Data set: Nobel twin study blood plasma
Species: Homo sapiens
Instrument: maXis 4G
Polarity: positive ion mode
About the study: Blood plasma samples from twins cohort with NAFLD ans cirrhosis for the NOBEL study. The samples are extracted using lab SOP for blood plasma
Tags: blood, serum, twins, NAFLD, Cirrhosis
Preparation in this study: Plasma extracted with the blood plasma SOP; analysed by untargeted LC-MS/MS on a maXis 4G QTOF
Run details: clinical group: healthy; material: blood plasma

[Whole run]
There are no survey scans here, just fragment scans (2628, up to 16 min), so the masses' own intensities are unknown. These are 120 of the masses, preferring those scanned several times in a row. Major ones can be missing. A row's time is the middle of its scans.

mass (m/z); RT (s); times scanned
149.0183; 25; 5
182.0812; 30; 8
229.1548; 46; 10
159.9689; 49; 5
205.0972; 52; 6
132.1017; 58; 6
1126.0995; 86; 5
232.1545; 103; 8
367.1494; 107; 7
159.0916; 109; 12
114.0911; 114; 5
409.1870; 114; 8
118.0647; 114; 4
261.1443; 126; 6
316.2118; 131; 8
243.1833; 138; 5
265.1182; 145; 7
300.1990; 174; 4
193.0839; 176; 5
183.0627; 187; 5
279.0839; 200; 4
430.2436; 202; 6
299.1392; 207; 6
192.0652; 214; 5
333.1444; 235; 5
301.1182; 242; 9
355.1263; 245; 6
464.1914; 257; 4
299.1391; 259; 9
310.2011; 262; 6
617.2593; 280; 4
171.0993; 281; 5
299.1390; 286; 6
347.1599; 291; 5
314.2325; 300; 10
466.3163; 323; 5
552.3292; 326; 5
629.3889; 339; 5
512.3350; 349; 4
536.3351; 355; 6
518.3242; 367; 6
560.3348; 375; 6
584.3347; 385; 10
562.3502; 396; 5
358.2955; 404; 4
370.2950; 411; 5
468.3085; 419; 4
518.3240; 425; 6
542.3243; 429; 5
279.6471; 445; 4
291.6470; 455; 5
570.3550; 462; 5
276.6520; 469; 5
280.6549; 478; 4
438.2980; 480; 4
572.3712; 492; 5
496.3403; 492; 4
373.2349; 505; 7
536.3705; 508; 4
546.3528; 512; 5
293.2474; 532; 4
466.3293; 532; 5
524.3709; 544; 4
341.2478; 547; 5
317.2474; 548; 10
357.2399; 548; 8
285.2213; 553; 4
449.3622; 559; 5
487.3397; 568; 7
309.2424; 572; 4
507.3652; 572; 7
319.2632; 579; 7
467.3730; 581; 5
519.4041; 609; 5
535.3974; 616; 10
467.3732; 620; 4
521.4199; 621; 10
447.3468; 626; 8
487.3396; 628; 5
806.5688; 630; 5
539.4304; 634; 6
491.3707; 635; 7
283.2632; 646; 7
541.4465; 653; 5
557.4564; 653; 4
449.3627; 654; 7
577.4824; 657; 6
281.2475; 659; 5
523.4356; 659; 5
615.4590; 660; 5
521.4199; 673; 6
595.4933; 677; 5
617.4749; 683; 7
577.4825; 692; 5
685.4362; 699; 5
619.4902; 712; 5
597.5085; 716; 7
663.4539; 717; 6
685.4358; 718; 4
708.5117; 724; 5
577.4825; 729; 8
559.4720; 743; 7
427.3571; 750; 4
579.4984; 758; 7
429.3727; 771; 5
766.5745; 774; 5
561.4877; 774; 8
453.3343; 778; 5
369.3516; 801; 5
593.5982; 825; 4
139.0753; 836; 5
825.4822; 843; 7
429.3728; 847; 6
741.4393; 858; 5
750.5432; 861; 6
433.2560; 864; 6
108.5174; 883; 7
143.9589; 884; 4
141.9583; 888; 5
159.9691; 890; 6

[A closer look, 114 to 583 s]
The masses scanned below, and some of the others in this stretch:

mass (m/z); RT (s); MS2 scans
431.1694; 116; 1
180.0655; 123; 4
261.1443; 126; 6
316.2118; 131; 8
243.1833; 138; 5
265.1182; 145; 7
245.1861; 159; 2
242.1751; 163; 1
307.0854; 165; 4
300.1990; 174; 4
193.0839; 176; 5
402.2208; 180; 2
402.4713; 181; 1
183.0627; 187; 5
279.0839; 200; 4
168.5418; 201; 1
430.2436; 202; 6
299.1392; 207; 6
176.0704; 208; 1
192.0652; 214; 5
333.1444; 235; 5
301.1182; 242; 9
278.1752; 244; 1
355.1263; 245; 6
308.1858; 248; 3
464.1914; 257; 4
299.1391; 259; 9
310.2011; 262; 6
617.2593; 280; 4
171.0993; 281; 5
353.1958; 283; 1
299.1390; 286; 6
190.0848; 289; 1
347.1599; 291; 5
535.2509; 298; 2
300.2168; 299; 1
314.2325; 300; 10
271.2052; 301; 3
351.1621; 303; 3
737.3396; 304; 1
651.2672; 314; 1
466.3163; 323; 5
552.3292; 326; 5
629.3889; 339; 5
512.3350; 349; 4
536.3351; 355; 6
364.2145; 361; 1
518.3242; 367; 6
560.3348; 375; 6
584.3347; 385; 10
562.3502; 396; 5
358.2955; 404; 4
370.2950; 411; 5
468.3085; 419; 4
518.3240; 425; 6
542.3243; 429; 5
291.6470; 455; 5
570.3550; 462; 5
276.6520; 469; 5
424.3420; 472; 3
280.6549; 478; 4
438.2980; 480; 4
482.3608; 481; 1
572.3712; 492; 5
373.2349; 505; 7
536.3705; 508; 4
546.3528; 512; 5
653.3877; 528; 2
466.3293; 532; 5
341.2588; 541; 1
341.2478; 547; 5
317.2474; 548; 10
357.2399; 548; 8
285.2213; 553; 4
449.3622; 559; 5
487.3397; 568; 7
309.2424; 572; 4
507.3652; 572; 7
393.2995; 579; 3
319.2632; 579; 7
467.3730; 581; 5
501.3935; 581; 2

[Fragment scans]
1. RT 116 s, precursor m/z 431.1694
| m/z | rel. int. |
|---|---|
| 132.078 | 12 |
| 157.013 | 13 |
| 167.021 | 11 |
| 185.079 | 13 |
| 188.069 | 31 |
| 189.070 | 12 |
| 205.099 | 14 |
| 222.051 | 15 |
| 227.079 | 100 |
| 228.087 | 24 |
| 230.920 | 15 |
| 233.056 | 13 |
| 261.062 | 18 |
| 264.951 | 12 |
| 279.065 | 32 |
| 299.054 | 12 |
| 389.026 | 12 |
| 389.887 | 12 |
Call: The ion is C22H24N4NaO4+. This ion alone may not settle the call.
Peak assignments:
  299.054: C15H8N4NaO2+
  279.065: C17H11O4+
  228.087: C11H13N2NaO2+•
  227.079: C11H12N2NaO2+
  222.051: C9H8N3O4+
  157.013: C7H4NNaO2+•
  132.078: C7H11NNa+

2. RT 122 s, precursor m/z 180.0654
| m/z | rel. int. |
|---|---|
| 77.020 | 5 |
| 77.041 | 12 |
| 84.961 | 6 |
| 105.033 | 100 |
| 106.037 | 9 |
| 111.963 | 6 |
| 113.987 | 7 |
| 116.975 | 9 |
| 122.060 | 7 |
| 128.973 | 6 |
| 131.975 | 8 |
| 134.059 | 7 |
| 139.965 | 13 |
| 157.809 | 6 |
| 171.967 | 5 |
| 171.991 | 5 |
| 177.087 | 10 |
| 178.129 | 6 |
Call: The ion is C9H10NO3+.
Peak assignments:
  134.059: C8H8NO+
  122.060: C7H8NO+
  105.033: C7H5O+

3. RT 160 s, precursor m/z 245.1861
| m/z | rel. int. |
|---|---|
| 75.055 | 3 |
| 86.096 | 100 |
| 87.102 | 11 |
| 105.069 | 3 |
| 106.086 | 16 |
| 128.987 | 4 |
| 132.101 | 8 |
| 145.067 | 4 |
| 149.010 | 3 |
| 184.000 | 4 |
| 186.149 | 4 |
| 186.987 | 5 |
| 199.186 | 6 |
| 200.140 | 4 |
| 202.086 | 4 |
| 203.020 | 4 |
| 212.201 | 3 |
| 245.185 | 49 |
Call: C12H25N2O3+; most likely C12H24N2O3 as [M+H]+. No structure assigned.
Possible structures for C12H24N2O3 [M+H]+ (probability):
  Leucylleucine, CC(C)CC(N)C(=O)NC(CC(C)C)C(=O)O, p=0.26
  H-Leu-Ile-OH, CCC(C)C(NC(=O)C(N)CC(C)C)C(=O)O, p=0.13
  H-Ile-Leu-OH, CCC(C)C(N)C(=O)NC(CC(C)C)C(=O)O, p=0.07
  Isoleucylisoleucine, CCC(C)C(N)C(=O)NC(C(=O)O)C(C)CC, p=0.03
  other, p=0.51
Peak assignments:
  245.185: precursor
  106.086: C4H12NO2+
  86.096: C5H12N+

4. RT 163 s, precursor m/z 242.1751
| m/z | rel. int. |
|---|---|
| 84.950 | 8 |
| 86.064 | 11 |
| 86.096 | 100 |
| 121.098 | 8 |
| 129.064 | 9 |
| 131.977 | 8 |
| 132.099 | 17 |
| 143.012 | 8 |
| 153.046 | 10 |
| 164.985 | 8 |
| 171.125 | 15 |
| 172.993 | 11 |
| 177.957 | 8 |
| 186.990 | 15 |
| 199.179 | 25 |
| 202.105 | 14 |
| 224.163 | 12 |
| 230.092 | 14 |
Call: The ion is C13H24NO3+.
Possible structures (probability):
  CCCCC(O)CC(=O)NC(CC(C)C)C(=O)O as [M+H-H2O]+ (in silico), p=0.11
  2-(cyclohexanecarbonylamino)-4-methylpentanoic acid, CC(C)CC(NC(=O)C1CCCCC1)C(=O)O as [M+H]+, p=0.03
  other, p=0.86
Peak assignments:
  224.163: C13H22NO2+
  86.096: C5H12N+

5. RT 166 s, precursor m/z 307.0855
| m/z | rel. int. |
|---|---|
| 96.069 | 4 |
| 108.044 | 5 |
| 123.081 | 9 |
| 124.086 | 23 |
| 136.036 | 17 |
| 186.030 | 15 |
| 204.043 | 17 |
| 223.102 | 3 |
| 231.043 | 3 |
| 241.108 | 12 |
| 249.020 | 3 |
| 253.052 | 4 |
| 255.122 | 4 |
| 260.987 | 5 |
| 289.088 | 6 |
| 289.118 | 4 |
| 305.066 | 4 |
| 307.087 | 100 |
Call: C13H15N4O3S+; most likely C13H14N4O3S as [M+H]+. No structure assigned.
Possible structures for C13H14N4O3S [M+H]+ (probability):
  Cc1cc(C)nc(NS(=O)(=O)c2ccc(NC=O)cc2)n1, p=0.19
  formylsulfamethin, Cc1cc(NS(=O)(=O)c2ccc(NC=O)cc2)nc(C)n1, p=0.10
  CC(=O)Nc1ccc(S(=O)(=O)Nc2nccc(C)n2)cc1, p=0.09
  C=Nc1ccc(S(=O)(=O)Nc2nc(C)cc(C)n2)cc1O (in silico), p=0.09
  other, p=0.53
Peak assignments:
  307.087: precursor
  249.020: C10H7N3O3S+•
  241.108: C13H13N4O+
  223.102: C10H15N4S+
  124.086: C6H10N3+
  123.081: C8H11O+
  108.044: C6H6NO+

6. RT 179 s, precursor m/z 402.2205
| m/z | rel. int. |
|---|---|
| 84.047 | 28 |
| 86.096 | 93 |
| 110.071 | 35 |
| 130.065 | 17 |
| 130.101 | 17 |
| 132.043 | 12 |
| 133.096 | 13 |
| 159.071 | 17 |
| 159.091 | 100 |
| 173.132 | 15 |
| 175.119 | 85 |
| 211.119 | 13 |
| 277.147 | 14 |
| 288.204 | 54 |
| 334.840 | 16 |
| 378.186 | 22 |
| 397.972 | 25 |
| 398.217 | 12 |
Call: Small ions: 159.091 C10H11N2+, 133.096 C5H13N2O2+, 130.065 C9H8N+, 110.071 C5H8N3+, 86.096 C5H12N+. Often a marker: 159.091 (tryptophan immonium), 130.065 (indole methylene), 110.071 (histidine immonium); isomers are possible.

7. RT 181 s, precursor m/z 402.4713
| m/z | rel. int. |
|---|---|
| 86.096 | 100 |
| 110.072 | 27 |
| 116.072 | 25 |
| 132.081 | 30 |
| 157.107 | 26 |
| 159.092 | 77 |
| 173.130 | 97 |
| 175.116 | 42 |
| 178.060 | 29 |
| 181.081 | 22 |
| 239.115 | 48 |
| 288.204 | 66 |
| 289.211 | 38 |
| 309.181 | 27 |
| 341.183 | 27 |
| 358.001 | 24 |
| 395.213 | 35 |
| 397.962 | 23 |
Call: Small ions: 159.092 C10H11N2+, 132.081 C9H10N+, 86.096 C5H12N+. Often a marker: 159.092 (tryptophan immonium), 86.096 (leucine or isoleucine immonium); isomers are possible.

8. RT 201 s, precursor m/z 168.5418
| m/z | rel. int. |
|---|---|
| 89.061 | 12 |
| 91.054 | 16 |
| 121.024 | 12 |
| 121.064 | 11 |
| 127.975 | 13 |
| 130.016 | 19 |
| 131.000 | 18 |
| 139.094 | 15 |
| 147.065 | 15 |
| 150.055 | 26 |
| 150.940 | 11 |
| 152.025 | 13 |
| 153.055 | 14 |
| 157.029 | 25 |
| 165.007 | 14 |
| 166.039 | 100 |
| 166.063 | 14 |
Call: Unassigned.

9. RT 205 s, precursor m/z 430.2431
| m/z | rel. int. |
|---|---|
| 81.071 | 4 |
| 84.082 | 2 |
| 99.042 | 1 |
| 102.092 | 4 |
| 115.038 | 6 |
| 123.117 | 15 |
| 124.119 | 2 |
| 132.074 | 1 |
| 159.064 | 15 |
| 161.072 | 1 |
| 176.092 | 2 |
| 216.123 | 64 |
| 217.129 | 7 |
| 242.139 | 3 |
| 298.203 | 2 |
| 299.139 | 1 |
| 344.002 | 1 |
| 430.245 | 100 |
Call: C21H36NO8+; most likely C21H35NO8 as [M+H]+. No structure assigned. Class: Carboxylic acids and derivatives.
Possible structures for C21H35NO8 [M+H]+ (probability):
  COC(=O)CCC(=O)OCCN1C(C)(C)CC(OC(=O)CCC(=O)OC)CC1(C)C, p=0.55
  other, p=0.45
Peak assignments:
  430.245: precursor
  216.123: C10H18NO4+
  159.064: C7H11O4+
  123.117: C9H15+
  115.038: C5H7O3+
  102.092: C5H12NO+

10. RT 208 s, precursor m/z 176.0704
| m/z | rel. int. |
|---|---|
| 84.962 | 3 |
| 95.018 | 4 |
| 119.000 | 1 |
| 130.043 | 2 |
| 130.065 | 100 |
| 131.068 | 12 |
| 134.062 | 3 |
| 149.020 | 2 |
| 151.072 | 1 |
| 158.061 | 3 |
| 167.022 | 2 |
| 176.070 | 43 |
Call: C10H10NO2+; most likely C10H9NO2 as [M+H]+. No structure assigned.
Possible structures for C10H9NO2 [M+H]+ (probability):
  Indole-3-acetic acid, O=C(O)Cc1c[nH]c2ccccc12, p=0.44
  other, p=0.56
Peak assignments:
  176.070: precursor
  130.065: C9H8N+

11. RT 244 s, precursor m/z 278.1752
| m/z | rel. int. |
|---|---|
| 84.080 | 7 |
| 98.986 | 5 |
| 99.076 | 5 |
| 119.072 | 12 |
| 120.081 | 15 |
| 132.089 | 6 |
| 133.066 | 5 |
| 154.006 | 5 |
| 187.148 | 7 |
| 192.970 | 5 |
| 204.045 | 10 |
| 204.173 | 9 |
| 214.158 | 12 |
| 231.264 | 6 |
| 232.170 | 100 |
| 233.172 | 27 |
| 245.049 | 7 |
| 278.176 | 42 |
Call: The ion is C16H24NO3+.
Peak assignments:
  278.176: precursor
  232.170: C15H22NO+
  214.158: C15H20N+
  187.148: C14H19+
  120.081: C8H10N+

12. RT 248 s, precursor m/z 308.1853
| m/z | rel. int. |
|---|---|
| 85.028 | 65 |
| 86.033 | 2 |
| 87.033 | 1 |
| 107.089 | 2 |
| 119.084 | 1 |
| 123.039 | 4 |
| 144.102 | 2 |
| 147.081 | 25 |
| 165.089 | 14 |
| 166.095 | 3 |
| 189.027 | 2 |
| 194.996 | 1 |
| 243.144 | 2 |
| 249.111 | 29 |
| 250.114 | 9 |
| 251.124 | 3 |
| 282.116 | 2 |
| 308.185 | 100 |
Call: The ion is C17H26NO4+. This scan alone may not settle the call.
Peak assignments:
  308.185: precursor
  249.111: C14H17O4+
  147.081: C10H11O+
  85.028: C4H5O2+

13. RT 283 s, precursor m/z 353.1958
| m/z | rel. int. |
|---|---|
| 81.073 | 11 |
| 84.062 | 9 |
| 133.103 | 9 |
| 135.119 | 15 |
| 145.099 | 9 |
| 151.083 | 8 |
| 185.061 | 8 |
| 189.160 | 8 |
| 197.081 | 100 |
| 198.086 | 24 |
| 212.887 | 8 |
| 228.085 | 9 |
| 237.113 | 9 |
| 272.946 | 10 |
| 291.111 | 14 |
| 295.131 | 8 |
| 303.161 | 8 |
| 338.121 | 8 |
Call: The ion is C19H29O6+.
Peak assignments:
  237.113: C13H17O4+
  197.081: C10H13O4+

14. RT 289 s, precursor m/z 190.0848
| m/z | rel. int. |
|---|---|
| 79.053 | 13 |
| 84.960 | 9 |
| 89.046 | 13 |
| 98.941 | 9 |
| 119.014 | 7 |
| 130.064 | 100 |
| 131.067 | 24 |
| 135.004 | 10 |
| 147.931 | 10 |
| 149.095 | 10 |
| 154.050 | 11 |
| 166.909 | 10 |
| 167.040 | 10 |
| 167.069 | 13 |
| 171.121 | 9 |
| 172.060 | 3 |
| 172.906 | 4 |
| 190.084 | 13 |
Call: Neutral losses: C2H4O2 to 130.064. Small ions: 130.064 C9H8N+. Often a marker: 130.064 (indole methylene); isomers are possible.

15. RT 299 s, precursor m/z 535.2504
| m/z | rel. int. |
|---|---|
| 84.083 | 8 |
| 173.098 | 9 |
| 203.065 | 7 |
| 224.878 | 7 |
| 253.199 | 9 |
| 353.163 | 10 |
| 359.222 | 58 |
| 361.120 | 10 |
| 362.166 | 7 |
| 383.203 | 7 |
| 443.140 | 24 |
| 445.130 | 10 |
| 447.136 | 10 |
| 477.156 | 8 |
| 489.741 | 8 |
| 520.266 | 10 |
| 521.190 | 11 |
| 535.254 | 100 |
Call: No confident match or formula.

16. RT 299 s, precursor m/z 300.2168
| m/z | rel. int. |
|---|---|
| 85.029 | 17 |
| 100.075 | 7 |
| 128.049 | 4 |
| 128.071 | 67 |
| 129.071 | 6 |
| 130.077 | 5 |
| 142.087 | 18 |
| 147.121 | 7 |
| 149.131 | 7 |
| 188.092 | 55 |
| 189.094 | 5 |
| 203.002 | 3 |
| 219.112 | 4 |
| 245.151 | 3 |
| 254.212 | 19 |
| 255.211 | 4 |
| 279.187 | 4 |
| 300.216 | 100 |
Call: C16H30NO4+; most likely C16H29NO4 as [M+H]+. No structure assigned. Class: Carboxylic acids and derivatives.
Possible structures for C16H29NO4 [M+H]+ (probability):
  4-(2-ethylhexoxy)-4-oxo-2-pyrrolidin-1-ylbutanoic acid, CCCCC(CC)COC(=O)CC(C(=O)O)N1CCCC1, p=0.20
  CCCCC(CC)COC(=O)CCN1CCCC1C(=O)O (in silico), p=0.08
  other, p=0.72
Peak assignments:
  300.216: precursor
  188.092: C8H14NO4+
  142.087: C7H12NO2+
  128.071: C6H10NO2+
  128.049: C9H6N+
  100.075: C5H10NO+
  85.029: C4H5O2+

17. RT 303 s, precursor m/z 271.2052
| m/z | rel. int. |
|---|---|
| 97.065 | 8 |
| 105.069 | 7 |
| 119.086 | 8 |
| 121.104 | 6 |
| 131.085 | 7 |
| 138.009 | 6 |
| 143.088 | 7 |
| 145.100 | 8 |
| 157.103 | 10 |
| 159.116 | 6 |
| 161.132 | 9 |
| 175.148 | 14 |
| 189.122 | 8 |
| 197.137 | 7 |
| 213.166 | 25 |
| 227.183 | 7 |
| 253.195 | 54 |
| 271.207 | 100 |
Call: The ion is C19H27O+.
Peak assignments:
  271.207: precursor
  253.195: C19H25+
  175.148: C13H19+
  161.132: C12H17+
  159.116: C12H15+
  145.100: C11H13+
  131.085: C10H11+
  119.086: C9H11+
  105.069: C8H9+
  97.065: C6H9O+

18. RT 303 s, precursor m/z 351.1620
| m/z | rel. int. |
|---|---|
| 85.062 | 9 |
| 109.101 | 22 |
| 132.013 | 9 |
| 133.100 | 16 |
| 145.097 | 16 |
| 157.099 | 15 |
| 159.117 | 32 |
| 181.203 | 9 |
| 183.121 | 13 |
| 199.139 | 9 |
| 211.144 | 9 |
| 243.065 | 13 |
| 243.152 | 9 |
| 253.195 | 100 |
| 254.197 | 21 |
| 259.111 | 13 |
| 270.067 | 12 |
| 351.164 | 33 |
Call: The ion is C19H27O4S+.
Possible structures for C19H28O5S [M+H-H2O]+ (probability):
  dehydroepiandrosterone sulfate, CC12CCC3C(CC=C4CC(OS(=O)(=O)O)CCC43C)C1CCC2=O, p=0.15
  other, p=0.85
Peak assignments:
  351.164: precursor
  253.195: C19H25+
  159.117: C12H15+
  109.101: C8H13+

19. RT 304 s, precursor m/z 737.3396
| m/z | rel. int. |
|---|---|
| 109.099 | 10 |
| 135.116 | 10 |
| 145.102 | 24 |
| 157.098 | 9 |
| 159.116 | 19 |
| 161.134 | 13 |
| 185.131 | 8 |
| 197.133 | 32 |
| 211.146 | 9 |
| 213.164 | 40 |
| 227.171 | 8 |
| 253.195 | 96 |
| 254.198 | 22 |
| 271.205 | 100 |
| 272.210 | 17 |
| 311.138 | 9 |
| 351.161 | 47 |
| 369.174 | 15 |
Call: The ion is C38H57O10S2+.
Peak assignments:
  369.174: C15H29O10+
  351.161: C19H27O4S+
  271.205: C19H27O+
  253.195: C19H25+
  213.164: C16H21+
  197.133: C15H17+
  159.116: C12H15+
  145.102: C11H13+
  135.116: C10H15+

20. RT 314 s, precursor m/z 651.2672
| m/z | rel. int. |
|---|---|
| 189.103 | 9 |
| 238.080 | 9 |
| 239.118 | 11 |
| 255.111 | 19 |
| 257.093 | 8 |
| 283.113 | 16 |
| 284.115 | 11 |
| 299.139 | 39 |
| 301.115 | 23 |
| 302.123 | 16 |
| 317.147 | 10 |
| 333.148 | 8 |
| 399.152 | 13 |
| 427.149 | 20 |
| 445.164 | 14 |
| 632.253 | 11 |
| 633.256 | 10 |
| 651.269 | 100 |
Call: C31H36FN8O7+ fits the precursor's mass; [M+H]+ of C31H35FN8O7. Structure not assigned.
Peak assignments:
  651.269: precursor
  633.256: C31H34FN8O6+
  333.148: C22H21O3+
  302.123: C13H20NO7+
  284.115: C11H15FN5O3+
  283.113: C18H16FO2+
  238.080: C8H10N6O3+•

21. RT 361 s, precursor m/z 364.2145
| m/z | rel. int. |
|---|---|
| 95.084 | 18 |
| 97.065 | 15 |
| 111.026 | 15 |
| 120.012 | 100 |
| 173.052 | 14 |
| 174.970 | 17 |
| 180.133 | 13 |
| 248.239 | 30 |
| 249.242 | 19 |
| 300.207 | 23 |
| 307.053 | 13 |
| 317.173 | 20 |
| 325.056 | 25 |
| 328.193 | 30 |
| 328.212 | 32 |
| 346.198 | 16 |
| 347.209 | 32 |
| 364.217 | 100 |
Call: Neutral losses: 2 H2O to 328.193. Small ions: 97.065 C6H9O+.

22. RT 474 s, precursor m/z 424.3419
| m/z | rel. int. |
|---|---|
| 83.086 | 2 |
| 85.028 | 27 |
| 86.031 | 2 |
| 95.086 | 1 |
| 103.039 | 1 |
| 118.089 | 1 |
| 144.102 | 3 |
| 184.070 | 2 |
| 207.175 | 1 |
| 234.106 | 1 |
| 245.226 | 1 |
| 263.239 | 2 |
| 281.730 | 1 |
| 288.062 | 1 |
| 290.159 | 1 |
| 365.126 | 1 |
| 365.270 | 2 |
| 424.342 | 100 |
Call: Lipid: CAR 18:2 (C25H45NO4, [M+H]+).
Peak assignments:
  424.342: precursor
  144.102: C7H14NO2+
  95.086: C7H11+
  85.028: C4H5O2+
  83.086: C6H11+

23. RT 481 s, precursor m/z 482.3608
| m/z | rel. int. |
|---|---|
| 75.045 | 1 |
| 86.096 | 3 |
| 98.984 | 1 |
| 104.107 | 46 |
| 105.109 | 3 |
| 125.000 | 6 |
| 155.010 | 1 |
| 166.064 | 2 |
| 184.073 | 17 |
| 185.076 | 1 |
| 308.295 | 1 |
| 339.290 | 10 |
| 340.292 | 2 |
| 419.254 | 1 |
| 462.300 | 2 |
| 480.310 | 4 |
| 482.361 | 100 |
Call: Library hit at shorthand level: LPC O-16:0 | C24H52NO6P | [M+H]+.
Peak assignments:
  482.361: precursor
  184.073: C5H15NO4P+
  125.000: C2H6O4P+
  104.107: C5H14NO+
  86.096: C5H12N+
  75.045: C3H7O2+

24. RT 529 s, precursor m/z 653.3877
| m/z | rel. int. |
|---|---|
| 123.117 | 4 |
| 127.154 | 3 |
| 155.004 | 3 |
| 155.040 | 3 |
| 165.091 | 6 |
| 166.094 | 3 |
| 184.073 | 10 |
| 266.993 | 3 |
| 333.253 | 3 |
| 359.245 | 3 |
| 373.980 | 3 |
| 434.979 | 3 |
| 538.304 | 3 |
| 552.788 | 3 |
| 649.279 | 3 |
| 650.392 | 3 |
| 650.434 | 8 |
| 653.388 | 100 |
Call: Small ions: 165.091 C10H13O2+, 123.117 C9H15+.

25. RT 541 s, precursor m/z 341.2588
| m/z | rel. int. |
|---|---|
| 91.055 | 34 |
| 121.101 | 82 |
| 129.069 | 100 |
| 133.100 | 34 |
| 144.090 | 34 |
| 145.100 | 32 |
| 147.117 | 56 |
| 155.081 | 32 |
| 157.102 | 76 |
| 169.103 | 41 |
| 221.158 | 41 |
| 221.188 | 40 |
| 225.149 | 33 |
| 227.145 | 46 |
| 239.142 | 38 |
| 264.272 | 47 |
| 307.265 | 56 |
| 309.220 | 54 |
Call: Small ions: 147.117 C11H15+, 129.069 C10H9+, 121.101 C9H13+.

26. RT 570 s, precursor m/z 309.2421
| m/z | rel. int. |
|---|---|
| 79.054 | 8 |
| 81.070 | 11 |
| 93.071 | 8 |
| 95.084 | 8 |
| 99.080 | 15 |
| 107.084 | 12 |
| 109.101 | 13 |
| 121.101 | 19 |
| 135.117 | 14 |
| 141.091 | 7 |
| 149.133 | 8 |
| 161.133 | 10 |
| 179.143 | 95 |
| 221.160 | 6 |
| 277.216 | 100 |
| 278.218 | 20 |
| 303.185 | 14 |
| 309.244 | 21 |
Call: The ion is C19H33O3+.
Peak assignments:
  309.244: precursor
  277.216: C18H29O2+
  179.143: C12H19O+
  149.133: C11H17+
  141.091: C8H13O2+
  135.117: C10H15+
  121.101: C9H13+
  109.101: C8H13+
  99.080: C6H11O+
  81.070: C6H9+
  79.054: C6H7+

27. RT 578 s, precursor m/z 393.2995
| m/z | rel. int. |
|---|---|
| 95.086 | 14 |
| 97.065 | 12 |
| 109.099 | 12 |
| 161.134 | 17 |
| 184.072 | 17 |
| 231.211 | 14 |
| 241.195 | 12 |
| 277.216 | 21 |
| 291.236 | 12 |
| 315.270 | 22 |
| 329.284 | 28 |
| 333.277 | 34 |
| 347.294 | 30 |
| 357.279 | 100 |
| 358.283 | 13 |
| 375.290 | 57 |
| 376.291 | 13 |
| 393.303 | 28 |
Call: The ion is C24H41O4+.
Peak assignments:
  393.303: precursor
  375.290: C24H39O3+
  357.279: C24H37O2+
  347.294: C23H39O2+
  333.277: C22H37O2+
  329.284: C23H37O+
  277.216: C18H29O2+
  231.211: C17H27+
  97.065: C6H9O+
  95.086: C7H11+

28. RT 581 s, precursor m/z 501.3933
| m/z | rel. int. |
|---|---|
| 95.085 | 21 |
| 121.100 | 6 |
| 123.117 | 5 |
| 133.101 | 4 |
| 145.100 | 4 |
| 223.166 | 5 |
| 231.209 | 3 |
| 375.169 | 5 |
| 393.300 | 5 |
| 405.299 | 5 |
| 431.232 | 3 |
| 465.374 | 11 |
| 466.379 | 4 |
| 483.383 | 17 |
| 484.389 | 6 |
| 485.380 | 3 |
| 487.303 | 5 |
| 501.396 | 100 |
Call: The ion is C32H53O4+.
Peak assignments:
  501.396: precursor
  483.383: C32H51O3+
  465.374: C32H49O2+
  405.299: C25H41O4+
  393.300: C24H41O4+
  133.101: C10H13+
  123.117: C9H15+
  95.085: C7H11+

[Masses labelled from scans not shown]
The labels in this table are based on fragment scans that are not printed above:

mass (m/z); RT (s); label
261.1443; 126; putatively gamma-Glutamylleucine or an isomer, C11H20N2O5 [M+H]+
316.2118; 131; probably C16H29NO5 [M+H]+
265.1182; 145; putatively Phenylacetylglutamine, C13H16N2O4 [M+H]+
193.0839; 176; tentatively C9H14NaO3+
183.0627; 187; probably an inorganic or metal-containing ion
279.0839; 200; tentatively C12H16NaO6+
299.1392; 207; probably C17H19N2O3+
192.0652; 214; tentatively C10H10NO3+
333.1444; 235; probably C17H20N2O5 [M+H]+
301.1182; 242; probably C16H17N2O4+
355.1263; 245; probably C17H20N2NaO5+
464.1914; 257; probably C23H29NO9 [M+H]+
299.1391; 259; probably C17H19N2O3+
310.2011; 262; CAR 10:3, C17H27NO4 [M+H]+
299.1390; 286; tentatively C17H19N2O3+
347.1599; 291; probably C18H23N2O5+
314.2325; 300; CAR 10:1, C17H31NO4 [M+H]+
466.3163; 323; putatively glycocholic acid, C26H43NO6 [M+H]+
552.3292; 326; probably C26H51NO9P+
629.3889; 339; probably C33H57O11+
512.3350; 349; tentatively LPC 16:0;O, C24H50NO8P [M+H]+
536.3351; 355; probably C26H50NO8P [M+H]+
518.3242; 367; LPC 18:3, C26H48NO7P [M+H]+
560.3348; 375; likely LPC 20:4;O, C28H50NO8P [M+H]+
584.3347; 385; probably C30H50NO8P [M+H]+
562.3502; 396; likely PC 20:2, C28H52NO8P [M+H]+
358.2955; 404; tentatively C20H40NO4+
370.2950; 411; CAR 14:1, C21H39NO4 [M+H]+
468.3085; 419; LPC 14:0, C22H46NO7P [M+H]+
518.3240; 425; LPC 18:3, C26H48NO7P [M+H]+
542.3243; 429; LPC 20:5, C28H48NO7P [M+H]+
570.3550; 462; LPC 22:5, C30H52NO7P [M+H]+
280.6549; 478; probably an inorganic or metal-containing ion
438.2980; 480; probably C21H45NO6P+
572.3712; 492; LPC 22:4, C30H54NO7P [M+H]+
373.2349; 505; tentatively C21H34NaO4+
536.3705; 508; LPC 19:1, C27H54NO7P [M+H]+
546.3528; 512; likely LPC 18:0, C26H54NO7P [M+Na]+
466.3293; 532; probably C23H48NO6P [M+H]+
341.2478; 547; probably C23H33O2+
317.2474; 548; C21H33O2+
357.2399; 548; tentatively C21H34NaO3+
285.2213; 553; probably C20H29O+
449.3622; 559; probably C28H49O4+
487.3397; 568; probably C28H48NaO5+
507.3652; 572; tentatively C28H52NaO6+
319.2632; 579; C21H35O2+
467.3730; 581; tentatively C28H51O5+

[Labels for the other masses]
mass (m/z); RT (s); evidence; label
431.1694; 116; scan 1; probably C22H24N4NaO4+
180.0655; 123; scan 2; C9H10NO3+
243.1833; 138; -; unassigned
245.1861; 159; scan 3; probably C12H24N2O3 [M+H]+
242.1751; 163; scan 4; C13H24NO3+
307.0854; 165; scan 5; probably C13H14N4O3S [M+H]+
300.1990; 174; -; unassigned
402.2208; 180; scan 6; unassigned
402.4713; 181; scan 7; unassigned
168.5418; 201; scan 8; unassigned
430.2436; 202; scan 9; probably C21H35NO8 [M+H]+
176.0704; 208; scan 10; probably C10H9NO2 [M+H]+
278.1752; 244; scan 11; C16H24NO3+
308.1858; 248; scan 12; probably C17H26NO4+
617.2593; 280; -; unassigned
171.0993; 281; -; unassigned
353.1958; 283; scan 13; C19H29O6+
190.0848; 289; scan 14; unassigned
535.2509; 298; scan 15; unassigned
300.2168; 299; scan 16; probably C16H29NO4 [M+H]+
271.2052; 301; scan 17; C19H27O+
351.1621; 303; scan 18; C19H27O4S+
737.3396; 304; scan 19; C38H57O10S2+
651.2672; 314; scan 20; probably C31H35FN8O7 [M+H]+
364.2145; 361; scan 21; unassigned
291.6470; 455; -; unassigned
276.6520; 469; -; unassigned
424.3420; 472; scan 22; CAR 18:2, C25H45NO4 [M+H]+
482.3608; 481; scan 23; putatively LPC O-16:0, C24H52NO6P [M+H]+
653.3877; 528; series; likely an ethoxylated polymer, in a series with steps of C2H4O
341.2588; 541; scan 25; unassigned
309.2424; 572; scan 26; C19H33O3+
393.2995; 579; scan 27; C24H41O4+
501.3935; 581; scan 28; C32H53O4+